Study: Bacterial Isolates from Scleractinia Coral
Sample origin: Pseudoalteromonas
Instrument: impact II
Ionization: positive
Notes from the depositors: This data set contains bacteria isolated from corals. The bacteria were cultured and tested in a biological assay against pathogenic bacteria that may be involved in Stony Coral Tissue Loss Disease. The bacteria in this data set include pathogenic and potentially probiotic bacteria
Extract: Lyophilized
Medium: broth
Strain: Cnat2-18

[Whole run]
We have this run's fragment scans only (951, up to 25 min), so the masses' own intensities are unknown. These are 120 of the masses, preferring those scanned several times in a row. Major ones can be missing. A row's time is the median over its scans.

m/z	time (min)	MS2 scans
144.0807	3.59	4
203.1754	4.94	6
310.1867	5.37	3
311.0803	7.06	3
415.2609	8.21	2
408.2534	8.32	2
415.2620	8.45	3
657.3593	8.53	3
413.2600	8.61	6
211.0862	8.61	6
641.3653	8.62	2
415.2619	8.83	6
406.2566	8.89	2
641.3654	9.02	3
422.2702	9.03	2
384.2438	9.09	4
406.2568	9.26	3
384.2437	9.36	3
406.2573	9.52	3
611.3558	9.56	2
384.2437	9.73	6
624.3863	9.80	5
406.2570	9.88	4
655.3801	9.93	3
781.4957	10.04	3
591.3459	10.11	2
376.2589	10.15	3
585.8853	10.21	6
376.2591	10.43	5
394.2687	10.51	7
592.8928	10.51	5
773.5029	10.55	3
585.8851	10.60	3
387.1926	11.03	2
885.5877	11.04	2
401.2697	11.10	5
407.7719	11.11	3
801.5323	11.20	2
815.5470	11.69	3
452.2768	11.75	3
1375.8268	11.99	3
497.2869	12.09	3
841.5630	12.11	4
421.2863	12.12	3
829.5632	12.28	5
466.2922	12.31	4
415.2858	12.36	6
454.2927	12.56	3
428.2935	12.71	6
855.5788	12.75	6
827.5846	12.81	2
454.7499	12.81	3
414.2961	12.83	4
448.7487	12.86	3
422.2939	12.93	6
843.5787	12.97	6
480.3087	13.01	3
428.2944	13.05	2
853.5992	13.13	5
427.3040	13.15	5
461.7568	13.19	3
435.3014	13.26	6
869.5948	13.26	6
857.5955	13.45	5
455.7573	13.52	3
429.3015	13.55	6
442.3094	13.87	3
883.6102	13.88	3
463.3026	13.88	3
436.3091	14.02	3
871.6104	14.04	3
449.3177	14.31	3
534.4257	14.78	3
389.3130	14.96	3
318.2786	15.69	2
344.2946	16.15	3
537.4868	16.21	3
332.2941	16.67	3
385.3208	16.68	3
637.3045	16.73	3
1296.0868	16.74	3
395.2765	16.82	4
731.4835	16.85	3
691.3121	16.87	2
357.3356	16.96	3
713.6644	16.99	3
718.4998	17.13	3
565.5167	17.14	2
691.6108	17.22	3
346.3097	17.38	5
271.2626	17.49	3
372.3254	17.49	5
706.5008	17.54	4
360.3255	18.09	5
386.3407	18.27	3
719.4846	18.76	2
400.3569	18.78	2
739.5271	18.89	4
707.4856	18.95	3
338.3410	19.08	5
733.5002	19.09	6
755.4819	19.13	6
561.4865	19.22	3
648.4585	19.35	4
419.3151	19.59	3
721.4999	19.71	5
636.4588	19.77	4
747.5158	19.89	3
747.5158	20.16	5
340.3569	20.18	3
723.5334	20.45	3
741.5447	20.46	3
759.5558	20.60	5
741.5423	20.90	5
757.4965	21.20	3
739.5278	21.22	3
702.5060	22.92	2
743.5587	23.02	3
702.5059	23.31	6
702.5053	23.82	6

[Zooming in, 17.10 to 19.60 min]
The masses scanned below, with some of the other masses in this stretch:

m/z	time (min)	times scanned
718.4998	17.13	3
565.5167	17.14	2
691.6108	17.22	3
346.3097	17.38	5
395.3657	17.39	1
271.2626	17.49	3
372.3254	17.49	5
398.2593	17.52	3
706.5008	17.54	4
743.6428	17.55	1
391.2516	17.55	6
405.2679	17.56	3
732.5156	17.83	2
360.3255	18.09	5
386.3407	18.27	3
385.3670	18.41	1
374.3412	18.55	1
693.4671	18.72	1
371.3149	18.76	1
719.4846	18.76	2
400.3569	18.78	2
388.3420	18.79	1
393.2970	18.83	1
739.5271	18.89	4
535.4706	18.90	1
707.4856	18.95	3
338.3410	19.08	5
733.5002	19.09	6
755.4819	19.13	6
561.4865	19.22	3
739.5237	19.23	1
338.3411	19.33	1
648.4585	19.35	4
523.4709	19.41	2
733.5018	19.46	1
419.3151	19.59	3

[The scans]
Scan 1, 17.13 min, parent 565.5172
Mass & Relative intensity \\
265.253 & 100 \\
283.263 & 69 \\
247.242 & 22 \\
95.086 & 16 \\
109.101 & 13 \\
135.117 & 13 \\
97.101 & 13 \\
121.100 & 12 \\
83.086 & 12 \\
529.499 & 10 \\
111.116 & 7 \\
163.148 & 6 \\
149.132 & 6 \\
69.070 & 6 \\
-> The ion is C36H69O4+.
Peak formulas, by exact mass: 69.070 C5H9+ | 83.086 C6H11+ | 95.086 C7H11+ | 97.101 C7H13+ | 109.101 C8H13+ | 111.116 C8H15+ | 121.100 C9H13+ | 135.117 C10H15+ | 149.132 C11H17+ | 163.148 C12H19+ | 247.242 C18H31+ | 265.253 C18H33O+ | 283.263 C18H35O2+ | 529.499 C36H65O2+ (loss of 2 H2O)

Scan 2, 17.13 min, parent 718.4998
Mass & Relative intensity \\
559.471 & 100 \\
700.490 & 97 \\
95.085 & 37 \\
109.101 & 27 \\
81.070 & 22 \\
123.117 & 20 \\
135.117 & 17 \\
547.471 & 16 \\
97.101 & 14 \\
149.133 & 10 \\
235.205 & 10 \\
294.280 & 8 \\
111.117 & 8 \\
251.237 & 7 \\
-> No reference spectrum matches. Formula candidates: C38H73NO9P+ 0.64; C40H68N3O8+ 0.34. If right, neutral C38H72NO9P, [M+H]+. If C38H73NO9P+: assigned ions: 700.490 C38H71NO8P+, 559.471 C36H63O4+, 547.471 C35H63O4+, 294.280 C19H36NO+, 251.237 C17H31O+, 235.205 C16H27O+, 149.133 C11H17+, 135.117 C10H15+, 123.117 C9H15+, 111.117 C8H15+, 109.101 C8H13+, 97.101 C7H13+, 95.085 C7H11+, 81.070 C6H9+. Mass differences fit H2O to 700.490.

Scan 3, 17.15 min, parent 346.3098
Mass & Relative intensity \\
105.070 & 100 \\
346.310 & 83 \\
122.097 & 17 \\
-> C23H40NO+; most likely C23H39NO as [M+H]+. No structure assigned.
Peak formulas, by exact mass: 105.070 C8H9+ | 122.097 C8H12N+ | 346.310 precursor

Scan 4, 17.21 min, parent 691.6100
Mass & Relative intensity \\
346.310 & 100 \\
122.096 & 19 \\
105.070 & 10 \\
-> Possibly a dimer of the ion at 346.310. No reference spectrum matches. No formula scored well. Low-mass fragments fit 122.096 C8H12N+, 105.070 C8H9+.

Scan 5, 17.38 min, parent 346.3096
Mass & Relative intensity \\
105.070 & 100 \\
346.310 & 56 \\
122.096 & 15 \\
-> C23H40NO+; most likely C23H39NO as [M+H]+. No structure assigned.
Peak formulas, by exact mass: 105.070 C8H9+ | 122.096 C8H12N+ | 346.310 precursor

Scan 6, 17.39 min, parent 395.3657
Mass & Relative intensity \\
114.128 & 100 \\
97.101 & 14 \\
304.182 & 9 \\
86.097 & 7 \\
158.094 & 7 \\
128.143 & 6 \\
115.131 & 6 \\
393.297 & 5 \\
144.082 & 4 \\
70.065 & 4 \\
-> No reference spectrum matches. No formula scored well. Low-mass fragments fit 128.143 C8H18N+, 114.128 C7H16N+, 97.101 C7H13+.

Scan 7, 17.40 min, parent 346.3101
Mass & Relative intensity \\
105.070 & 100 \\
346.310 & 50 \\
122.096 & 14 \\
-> C23H40NO+; most likely C23H39NO as [M+H]+. No structure assigned.
Peak formulas, by exact mass: 105.070 C8H9+ | 122.096 C8H12N+ | 346.310 precursor

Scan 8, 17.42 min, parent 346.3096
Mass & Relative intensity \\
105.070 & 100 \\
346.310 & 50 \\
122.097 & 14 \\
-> C23H40NO+; most likely C23H39NO as [M+H]+. No structure assigned.
Peak formulas, by exact mass: 105.070 C8H9+ | 122.097 C8H12N+ | 346.310 precursor

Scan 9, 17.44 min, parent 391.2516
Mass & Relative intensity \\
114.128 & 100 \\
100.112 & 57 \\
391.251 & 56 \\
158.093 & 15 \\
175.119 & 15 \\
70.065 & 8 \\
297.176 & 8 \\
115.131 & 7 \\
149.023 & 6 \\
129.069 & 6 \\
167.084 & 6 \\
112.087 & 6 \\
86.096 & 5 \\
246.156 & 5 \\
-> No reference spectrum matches. No formula scored well. Low-mass fragments fit 158.093 C6H12N3O2+, 114.128 C7H16N+, 112.087 C5H10N3+, 100.112 C6H14N+, 86.096 C5H12N+, 70.065 C4H8N+.

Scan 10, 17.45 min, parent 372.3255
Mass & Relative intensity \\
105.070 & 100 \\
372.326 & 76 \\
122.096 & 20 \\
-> C25H42NO+; most likely C25H41NO as [M+H]+. No structure assigned.
Peak formulas, by exact mass: 105.070 C8H9+ | 122.096 C8H12N+ | 372.326 precursor

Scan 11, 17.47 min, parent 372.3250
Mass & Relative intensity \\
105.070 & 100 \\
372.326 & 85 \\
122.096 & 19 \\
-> C25H42NO+; most likely C25H41NO as [M+H]+. No structure assigned.
Peak formulas, by exact mass: 105.070 C8H9+ | 122.096 C8H12N+ | 372.326 precursor

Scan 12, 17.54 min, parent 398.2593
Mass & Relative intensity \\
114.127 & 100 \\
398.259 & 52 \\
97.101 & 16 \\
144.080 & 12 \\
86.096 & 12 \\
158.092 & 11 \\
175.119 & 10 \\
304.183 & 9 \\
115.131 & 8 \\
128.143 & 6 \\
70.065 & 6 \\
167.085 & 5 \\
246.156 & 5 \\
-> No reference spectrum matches. No formula scored well. Low-mass fragments fit 158.092 C6H12N3O2+, 144.080 C10H10N+, 128.143 C8H18N+, 114.127 C7H16N+, 86.096 C5H12N+.

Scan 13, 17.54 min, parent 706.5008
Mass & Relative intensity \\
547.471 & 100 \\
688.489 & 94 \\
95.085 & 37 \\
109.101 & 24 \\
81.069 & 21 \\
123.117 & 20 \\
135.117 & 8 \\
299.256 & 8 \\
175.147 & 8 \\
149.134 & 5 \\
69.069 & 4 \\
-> C37H73NO9P+ fits the precursor's mass; [M+H]+ of C37H72NO9P. Structure not assigned.
Peak formulas, by exact mass: 69.069 C5H9+ | 81.069 C6H9+ | 95.085 C7H11+ | 109.101 C8H13+ | 123.117 C9H15+ | 135.117 C10H15+ | 175.147 C13H19+ | 547.471 C35H63O4+ | 688.489 C37H71NO8P+ (loss of H2O)

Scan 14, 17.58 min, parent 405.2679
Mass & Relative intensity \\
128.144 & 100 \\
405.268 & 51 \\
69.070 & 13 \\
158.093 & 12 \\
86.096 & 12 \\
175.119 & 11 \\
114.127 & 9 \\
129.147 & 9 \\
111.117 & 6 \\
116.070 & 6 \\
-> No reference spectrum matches. No formula scored well. Low-mass fragments fit 128.144 C8H18N+, 116.070 C5H10NO2+, 114.127 C7H16N+, 111.117 C8H15+, 86.096 C5H12N+, 69.070 C5H9+.

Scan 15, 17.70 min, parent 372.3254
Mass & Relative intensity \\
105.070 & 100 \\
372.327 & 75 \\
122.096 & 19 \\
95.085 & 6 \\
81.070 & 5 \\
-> C25H42NO+; most likely C25H41NO as [M+H]+. No structure assigned.
Peak formulas, by exact mass: 81.070 C6H9+ | 95.085 C7H11+ | 105.070 C8H9+ | 122.096 C8H12N+ | 372.327 precursor

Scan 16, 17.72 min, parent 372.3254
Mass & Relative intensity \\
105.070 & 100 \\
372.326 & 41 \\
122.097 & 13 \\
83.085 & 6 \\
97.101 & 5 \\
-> C25H42NO+; most likely C25H41NO as [M+H]+. No structure assigned. Likely class: Benzene and substituted derivatives.
Peak formulas, by exact mass: 83.085 C6H11+ | 97.101 C7H13+ | 105.070 C8H9+ | 122.097 C8H12N+ | 372.326 precursor

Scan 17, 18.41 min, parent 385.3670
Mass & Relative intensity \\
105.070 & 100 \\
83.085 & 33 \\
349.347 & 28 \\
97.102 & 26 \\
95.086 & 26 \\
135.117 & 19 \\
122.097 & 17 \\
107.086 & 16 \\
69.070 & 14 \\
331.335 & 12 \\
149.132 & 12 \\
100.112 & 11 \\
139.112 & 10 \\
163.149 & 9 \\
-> Tentative composition C24H49O3+.
Candidates for C24H48O3 [M+H]+, with the chance of each: 24-hydroxytetracosanoate, O=C(O)CCCCCCCCCCCCCCCCCCCCCCCO 0.13 | 5-hydroxytetracosanoic acid, CCCCCCCCCCCCCCCCCCCC(O)CCCC(=O)O 0.06 | hydroxytetracosanoate, CCCCCCCCCCCCCCCCCCCCCCC(O)C(=O)O 0.04 | something else 0.77
Peak formulas, by exact mass: 69.070 C5H9+ | 83.085 C6H11+ | 95.086 C7H11+ | 97.102 C7H13+ | 105.070 C8H9+ | 107.086 C8H11+ | 135.117 C10H15+ | 139.112 C9H15O+ | 149.132 C11H17+ | 349.347 C24H45O+ (loss of 2 H2O)

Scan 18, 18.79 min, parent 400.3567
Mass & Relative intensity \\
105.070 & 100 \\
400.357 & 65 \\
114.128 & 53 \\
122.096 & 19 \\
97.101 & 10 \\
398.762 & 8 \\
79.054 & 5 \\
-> C27H46NO+; most likely C27H45NO as [M+H]+. No structure assigned.
Peak formulas, by exact mass: 79.054 C6H7+ | 97.101 C7H13+ | 105.070 C8H9+ | 114.128 C7H16N+ | 122.096 C8H12N+ | 400.357 precursor

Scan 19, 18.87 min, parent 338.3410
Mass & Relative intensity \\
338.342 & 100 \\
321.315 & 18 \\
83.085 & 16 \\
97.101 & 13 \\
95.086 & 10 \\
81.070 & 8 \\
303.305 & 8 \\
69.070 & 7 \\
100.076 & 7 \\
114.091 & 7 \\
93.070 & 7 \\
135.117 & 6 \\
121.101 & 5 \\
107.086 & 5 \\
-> [M+H]+ of C22H43NO. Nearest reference: FA 22:1 amide; the fit is partial. Double-bond position and branching are not determined.
Peak formulas, by exact mass: 69.070 C5H9+ | 81.070 C6H9+ | 83.085 C6H11+ | 93.070 C7H9+ | 95.086 C7H11+ | 97.101 C7H13+ | 100.076 C5H10NO+ | 107.086 C8H11+ | 114.091 C6H12NO+ | 121.101 C9H13+ | 135.117 C10H15+ | 303.305 C22H39+ (loss of H2O + NH3) | 321.315 C22H41O+ (loss of NH3) | 338.342 precursor

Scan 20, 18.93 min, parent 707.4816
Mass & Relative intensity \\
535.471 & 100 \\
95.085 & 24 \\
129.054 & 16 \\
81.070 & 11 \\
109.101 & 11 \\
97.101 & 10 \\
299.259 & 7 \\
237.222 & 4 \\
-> C37H72O10P+; most likely C37H71O10P as [M+H]+. No structure assigned.
Peak formulas, by exact mass: 81.070 C6H9+ | 95.085 C7H11+ | 97.101 C7H13+ | 109.101 C8H13+ | 129.054 C6H9O3+ | 535.471 C34H63O4+ (loss of C3H9O6P)

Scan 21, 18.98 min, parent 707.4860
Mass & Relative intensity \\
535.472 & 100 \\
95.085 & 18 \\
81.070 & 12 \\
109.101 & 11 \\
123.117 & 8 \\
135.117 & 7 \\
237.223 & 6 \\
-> C37H72O10P+; most likely C37H71O10P as [M+H]+. No structure assigned.
Peak formulas, by exact mass: 81.070 C6H9+ | 95.085 C7H11+ | 109.101 C8H13+ | 123.117 C9H15+ | 135.117 C10H15+ | 535.472 C34H63O4+ (loss of C3H9O6P)

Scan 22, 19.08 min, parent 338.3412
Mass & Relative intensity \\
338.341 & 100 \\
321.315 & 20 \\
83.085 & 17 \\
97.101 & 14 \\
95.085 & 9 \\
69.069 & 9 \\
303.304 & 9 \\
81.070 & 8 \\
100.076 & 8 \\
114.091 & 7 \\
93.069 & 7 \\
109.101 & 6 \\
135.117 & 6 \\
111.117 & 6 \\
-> Level 3: C22H43NO | [M+H]+ | FA 22:1 amide or isomer.
Peak formulas, by exact mass: 69.069 C5H9+ | 81.070 C6H9+ | 83.085 C6H11+ | 93.069 C7H9+ | 95.085 C7H11+ | 97.101 C7H13+ | 100.076 C5H10NO+ | 109.101 C8H13+ | 111.117 C8H15+ | 114.091 C6H12NO+ | 135.117 C10H15+ | 303.304 C22H39+ (loss of H2O + NH3) | 321.315 C22H41O+ (loss of NH3) | 338.341 precursor

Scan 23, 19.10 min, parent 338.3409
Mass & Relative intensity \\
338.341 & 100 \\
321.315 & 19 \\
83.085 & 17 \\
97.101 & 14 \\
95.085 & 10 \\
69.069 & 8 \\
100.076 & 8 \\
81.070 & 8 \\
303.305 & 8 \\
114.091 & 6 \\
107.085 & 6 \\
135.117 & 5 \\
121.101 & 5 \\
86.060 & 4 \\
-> [M+H]+ of C22H43NO. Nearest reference: FA 22:1 amide; the fit is partial.
Peak formulas, by exact mass: 69.069 C5H9+ | 81.070 C6H9+ | 83.085 C6H11+ | 86.060 C4H8NO+ | 95.085 C7H11+ | 97.101 C7H13+ | 100.076 C5H10NO+ | 107.085 C8H11+ | 114.091 C6H12NO+ | 121.101 C9H13+ | 135.117 C10H15+ | 303.305 C22H39+ (loss of H2O + NH3) | 321.315 C22H41O+ (loss of NH3) | 338.341 precursor

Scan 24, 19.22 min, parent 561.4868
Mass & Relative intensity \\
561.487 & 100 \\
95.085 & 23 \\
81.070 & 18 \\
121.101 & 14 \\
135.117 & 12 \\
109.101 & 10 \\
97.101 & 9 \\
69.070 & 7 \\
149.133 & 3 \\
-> The ion is C36H65O4+.
Peak formulas, by exact mass: 69.070 C5H9+ | 81.070 C6H9+ | 95.085 C7H11+ | 97.101 C7H13+ | 109.101 C8H13+ | 121.101 C9H13+ | 135.117 C10H15+ | 149.133 C11H17+ | 561.487 precursor

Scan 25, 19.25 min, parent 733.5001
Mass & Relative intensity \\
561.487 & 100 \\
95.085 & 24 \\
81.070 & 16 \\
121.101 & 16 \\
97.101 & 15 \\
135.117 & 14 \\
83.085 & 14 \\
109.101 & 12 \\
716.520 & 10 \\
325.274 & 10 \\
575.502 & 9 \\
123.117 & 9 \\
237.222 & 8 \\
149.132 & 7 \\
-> Tentative composition C39H74O10P+.
Peak formulas, by exact mass: 81.070 C6H9+ | 83.085 C6H11+ | 95.085 C7H11+ | 97.101 C7H13+ | 109.101 C8H13+ | 121.101 C9H13+ | 123.117 C9H15+ | 135.117 C10H15+ | 149.132 C11H17+ | 237.222 C16H29O+ | 325.274 C20H37O3+ | 561.487 C36H65O4+ (loss of C3H9O6P) | 575.502 C37H67O4+ (loss of C2H7O6P)

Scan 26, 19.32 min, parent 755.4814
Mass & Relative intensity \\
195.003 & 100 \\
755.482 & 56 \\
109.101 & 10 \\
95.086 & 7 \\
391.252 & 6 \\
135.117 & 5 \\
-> C39H73NaO10P+; most likely C39H73O10P as [M+Na]+. No structure assigned.
Peak formulas, by exact mass: 95.086 C7H11+ | 109.101 C8H13+ | 135.117 C10H15+ | 195.003 C3H9NaO6P+ | 755.482 precursor

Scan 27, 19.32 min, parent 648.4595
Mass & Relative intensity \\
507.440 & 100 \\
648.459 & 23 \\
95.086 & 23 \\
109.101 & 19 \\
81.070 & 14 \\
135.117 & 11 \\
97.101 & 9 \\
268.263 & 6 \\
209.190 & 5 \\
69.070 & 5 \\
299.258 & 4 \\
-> Lipid: PE 29:1 (C34H66NO8P, [M+H]+).
Peak formulas, by exact mass: 69.070 C5H9+ | 81.070 C6H9+ | 95.086 C7H11+ | 97.101 C7H13+ | 109.101 C8H13+ | 135.117 C10H15+ | 209.190 C14H25O+ | 268.263 C17H34NO+ | 299.258 C18H35O3+ | 507.440 C32H59O4+ (loss of C2H8NO4P) | 648.459 precursor

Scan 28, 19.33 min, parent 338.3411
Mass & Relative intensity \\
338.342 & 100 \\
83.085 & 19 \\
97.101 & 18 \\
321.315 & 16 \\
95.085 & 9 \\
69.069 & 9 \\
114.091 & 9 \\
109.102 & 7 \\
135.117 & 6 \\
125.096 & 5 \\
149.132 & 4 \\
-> Tentative: FA 22:1 amide (C22H43NO, [M+H]+).
Peak formulas, by exact mass: 69.069 C5H9+ | 83.085 C6H11+ | 95.085 C7H11+ | 97.101 C7H13+ | 109.102 C8H13+ | 114.091 C6H12NO+ | 135.117 C10H15+ | 149.132 C11H17+ | 321.315 C22H41O+ (loss of NH3) | 338.342 precursor

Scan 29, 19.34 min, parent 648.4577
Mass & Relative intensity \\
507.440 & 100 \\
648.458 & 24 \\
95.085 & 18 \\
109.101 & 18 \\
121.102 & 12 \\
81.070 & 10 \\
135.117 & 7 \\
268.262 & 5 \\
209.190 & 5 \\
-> [M+H]+ of PE 29:1, C34H66NO8P (rule-based lipid annotation).
Peak formulas, by exact mass: 81.070 C6H9+ | 95.085 C7H11+ | 109.101 C8H13+ | 121.102 C9H13+ | 135.117 C10H15+ | 209.190 C14H25O+ | 268.262 C17H34NO+ | 507.440 C32H59O4+ (loss of C2H8NO4P) | 648.458 precursor

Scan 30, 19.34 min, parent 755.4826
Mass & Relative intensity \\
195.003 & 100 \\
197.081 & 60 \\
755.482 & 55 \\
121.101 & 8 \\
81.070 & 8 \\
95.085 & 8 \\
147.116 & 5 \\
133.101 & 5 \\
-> C39H73NaO10P+; most likely C39H73O10P as [M+Na]+. No structure assigned. Likely class: Glycerophospholipids.
Peak formulas, by exact mass: 81.070 C6H9+ | 95.085 C7H11+ | 121.101 C9H13+ | 133.101 C10H13+ | 147.116 C11H15+ | 195.003 C3H9NaO6P+ | 197.081 C10H13O4+ | 755.482 precursor

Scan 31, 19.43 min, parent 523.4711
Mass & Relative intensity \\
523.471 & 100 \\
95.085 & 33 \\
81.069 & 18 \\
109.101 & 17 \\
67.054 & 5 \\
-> The ion is C33H63O4+.
Peak formulas, by exact mass: 67.054 C5H7+ | 81.069 C6H9+ | 95.085 C7H11+ | 109.101 C8H13+ | 523.471 precursor

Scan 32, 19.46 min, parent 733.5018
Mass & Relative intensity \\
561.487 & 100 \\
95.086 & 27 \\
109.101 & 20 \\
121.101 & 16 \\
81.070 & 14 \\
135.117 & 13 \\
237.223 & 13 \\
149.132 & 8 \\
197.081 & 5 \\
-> Tentative composition C39H74O10P+.
Peak formulas, by exact mass: 81.070 C6H9+ | 95.086 C7H11+ | 109.101 C8H13+ | 121.101 C9H13+ | 135.117 C10H15+ | 149.132 C11H17+ | 197.081 C10H13O4+ | 561.487 C36H65O4+ (loss of C3H9O6P)

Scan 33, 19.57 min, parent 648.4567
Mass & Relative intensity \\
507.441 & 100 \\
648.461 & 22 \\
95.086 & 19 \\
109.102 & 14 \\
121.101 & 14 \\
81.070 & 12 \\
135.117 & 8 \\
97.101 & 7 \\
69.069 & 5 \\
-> Level 3: PE 29:1 | C34H66NO8P | [M+H]+. Only the total of carbons and double bonds is known.
Peak formulas, by exact mass: 69.069 C5H9+ | 81.070 C6H9+ | 95.086 C7H11+ | 97.101 C7H13+ | 109.102 C8H13+ | 121.101 C9H13+ | 135.117 C10H15+ | 507.441 C32H59O4+ (loss of C2H8NO4P) | 648.461 precursor

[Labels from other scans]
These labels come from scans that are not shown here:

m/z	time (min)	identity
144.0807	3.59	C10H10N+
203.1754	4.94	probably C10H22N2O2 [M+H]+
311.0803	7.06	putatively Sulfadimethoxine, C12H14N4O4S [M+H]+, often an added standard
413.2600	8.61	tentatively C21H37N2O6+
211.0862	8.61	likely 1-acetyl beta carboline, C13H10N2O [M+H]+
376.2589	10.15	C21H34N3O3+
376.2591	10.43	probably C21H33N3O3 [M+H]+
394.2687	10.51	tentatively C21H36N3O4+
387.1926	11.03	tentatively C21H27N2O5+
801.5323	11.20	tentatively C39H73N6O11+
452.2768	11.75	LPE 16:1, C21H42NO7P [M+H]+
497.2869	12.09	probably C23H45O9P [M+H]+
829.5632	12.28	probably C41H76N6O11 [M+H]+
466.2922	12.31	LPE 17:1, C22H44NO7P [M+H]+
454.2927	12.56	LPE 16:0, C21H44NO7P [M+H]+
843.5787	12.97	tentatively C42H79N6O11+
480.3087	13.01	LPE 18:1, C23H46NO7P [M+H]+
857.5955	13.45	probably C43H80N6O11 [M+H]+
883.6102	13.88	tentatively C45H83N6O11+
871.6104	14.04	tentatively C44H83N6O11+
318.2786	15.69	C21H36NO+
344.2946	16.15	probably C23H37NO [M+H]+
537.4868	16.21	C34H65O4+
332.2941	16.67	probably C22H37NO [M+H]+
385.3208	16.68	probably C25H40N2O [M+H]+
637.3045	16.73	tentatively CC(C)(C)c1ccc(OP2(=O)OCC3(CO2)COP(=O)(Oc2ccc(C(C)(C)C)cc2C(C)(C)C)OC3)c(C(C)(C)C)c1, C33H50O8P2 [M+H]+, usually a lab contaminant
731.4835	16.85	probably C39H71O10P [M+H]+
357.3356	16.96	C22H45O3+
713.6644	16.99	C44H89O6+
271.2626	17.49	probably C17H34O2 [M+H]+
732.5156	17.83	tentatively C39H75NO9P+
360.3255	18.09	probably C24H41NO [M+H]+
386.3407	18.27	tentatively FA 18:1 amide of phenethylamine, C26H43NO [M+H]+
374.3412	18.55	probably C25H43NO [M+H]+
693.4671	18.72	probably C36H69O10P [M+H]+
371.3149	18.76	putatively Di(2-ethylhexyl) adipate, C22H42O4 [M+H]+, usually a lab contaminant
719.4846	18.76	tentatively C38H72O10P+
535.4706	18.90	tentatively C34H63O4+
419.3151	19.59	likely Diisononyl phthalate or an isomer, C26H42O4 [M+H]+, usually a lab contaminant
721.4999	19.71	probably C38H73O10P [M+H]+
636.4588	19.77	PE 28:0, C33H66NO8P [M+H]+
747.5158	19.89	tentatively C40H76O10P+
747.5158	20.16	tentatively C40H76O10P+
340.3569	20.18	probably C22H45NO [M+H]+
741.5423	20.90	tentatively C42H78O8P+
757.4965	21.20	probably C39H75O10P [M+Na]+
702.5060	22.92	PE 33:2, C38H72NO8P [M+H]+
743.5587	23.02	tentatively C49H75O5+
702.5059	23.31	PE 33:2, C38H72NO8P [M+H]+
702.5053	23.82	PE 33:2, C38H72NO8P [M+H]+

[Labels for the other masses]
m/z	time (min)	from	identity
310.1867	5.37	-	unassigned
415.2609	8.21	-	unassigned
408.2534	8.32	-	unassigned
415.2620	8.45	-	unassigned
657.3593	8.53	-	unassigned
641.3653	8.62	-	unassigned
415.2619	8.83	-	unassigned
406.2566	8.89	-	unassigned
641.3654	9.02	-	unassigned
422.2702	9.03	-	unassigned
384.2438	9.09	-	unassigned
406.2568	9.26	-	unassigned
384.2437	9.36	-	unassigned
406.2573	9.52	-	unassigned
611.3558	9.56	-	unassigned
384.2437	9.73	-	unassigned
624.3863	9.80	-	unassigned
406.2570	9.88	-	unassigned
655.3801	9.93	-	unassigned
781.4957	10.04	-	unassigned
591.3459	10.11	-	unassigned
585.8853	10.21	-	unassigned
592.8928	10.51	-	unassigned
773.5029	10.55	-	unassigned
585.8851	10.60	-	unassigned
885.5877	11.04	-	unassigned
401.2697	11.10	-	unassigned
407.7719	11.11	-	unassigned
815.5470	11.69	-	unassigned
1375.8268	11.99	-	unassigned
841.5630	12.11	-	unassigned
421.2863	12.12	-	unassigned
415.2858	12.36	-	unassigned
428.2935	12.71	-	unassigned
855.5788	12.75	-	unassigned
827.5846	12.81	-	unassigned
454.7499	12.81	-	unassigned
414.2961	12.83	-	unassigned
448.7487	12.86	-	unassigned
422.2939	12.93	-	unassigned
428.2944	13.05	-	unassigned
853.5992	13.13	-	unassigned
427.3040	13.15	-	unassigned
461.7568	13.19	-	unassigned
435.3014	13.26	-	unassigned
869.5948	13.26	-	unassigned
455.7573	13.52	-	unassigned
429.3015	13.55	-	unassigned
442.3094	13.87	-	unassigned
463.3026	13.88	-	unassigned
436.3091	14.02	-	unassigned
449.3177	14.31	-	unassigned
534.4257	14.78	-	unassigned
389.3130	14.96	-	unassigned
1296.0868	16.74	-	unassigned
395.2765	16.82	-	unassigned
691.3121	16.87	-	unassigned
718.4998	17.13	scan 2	unassigned
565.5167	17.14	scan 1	C36H69O4+
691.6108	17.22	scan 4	unassigned
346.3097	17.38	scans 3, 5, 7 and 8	probably C23H39NO [M+H]+
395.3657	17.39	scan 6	unassigned
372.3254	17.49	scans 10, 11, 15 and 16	probably C25H41NO [M+H]+
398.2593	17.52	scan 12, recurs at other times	unassigned (perhaps background, or a peak's tail)
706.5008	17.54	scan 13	probably C37H72NO9P [M+H]+
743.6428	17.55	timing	probably [2M+H]+ of the molecule that gives 372.3254 (C25H41NO)
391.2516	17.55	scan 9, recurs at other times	unassigned (perhaps background, or a peak's tail)
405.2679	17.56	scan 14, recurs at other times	unassigned (perhaps background, or a peak's tail)
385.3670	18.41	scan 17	tentatively C24H49O3+
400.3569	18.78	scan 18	probably C27H45NO [M+H]+
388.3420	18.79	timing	probably [M+NH4]+ of the molecule that gives 371.3149 (putatively Di(2-ethylhexyl) adipate), usually a lab contaminant
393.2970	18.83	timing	probably [M+Na]+ of the molecule that gives 371.3149 (putatively Di(2-ethylhexyl) adipate), usually a lab contaminant
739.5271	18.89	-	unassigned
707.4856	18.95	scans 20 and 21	probably C37H71O10P [M+H]+
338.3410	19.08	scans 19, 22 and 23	tentatively FA 22:1 amide or an isomer, C22H43NO [M+H]+, usually a lab contaminant
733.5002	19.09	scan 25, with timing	probably [M+H]+ of the molecule that gives 755.4819 (C39H73O10P)
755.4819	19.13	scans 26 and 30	probably C39H73O10P [M+Na]+
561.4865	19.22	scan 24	C36H65O4+
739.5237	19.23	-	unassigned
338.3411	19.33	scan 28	tentatively FA 22:1 amide or an isomer, C22H43NO [M+H]+, usually a lab contaminant
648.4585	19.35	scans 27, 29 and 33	PE 29:1, C34H66NO8P [M+H]+
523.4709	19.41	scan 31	C33H63O4+
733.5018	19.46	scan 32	tentatively C39H74O10P+
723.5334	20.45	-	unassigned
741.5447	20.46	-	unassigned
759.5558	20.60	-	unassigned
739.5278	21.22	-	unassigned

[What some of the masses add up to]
- At 17.49 min, 2 masses probably come from one molecule, C25H41NO: 372.3254 [M+H]+ and 743.6428 [2M+H]+.
- At 18.76 min, 3 masses probably come from one molecule, putatively Di(2-ethylhexyl) adipate (C22H42O4), usually a lab contaminant: 371.3149 [M+H]+, 393.2970 [M+Na]+ and 388.3420 [M+NH4]+.
- At 19.13 min, 2 masses probably come from one molecule, C39H73O10P: 755.4819 [M+Na]+ and 733.5002 [M+H]+.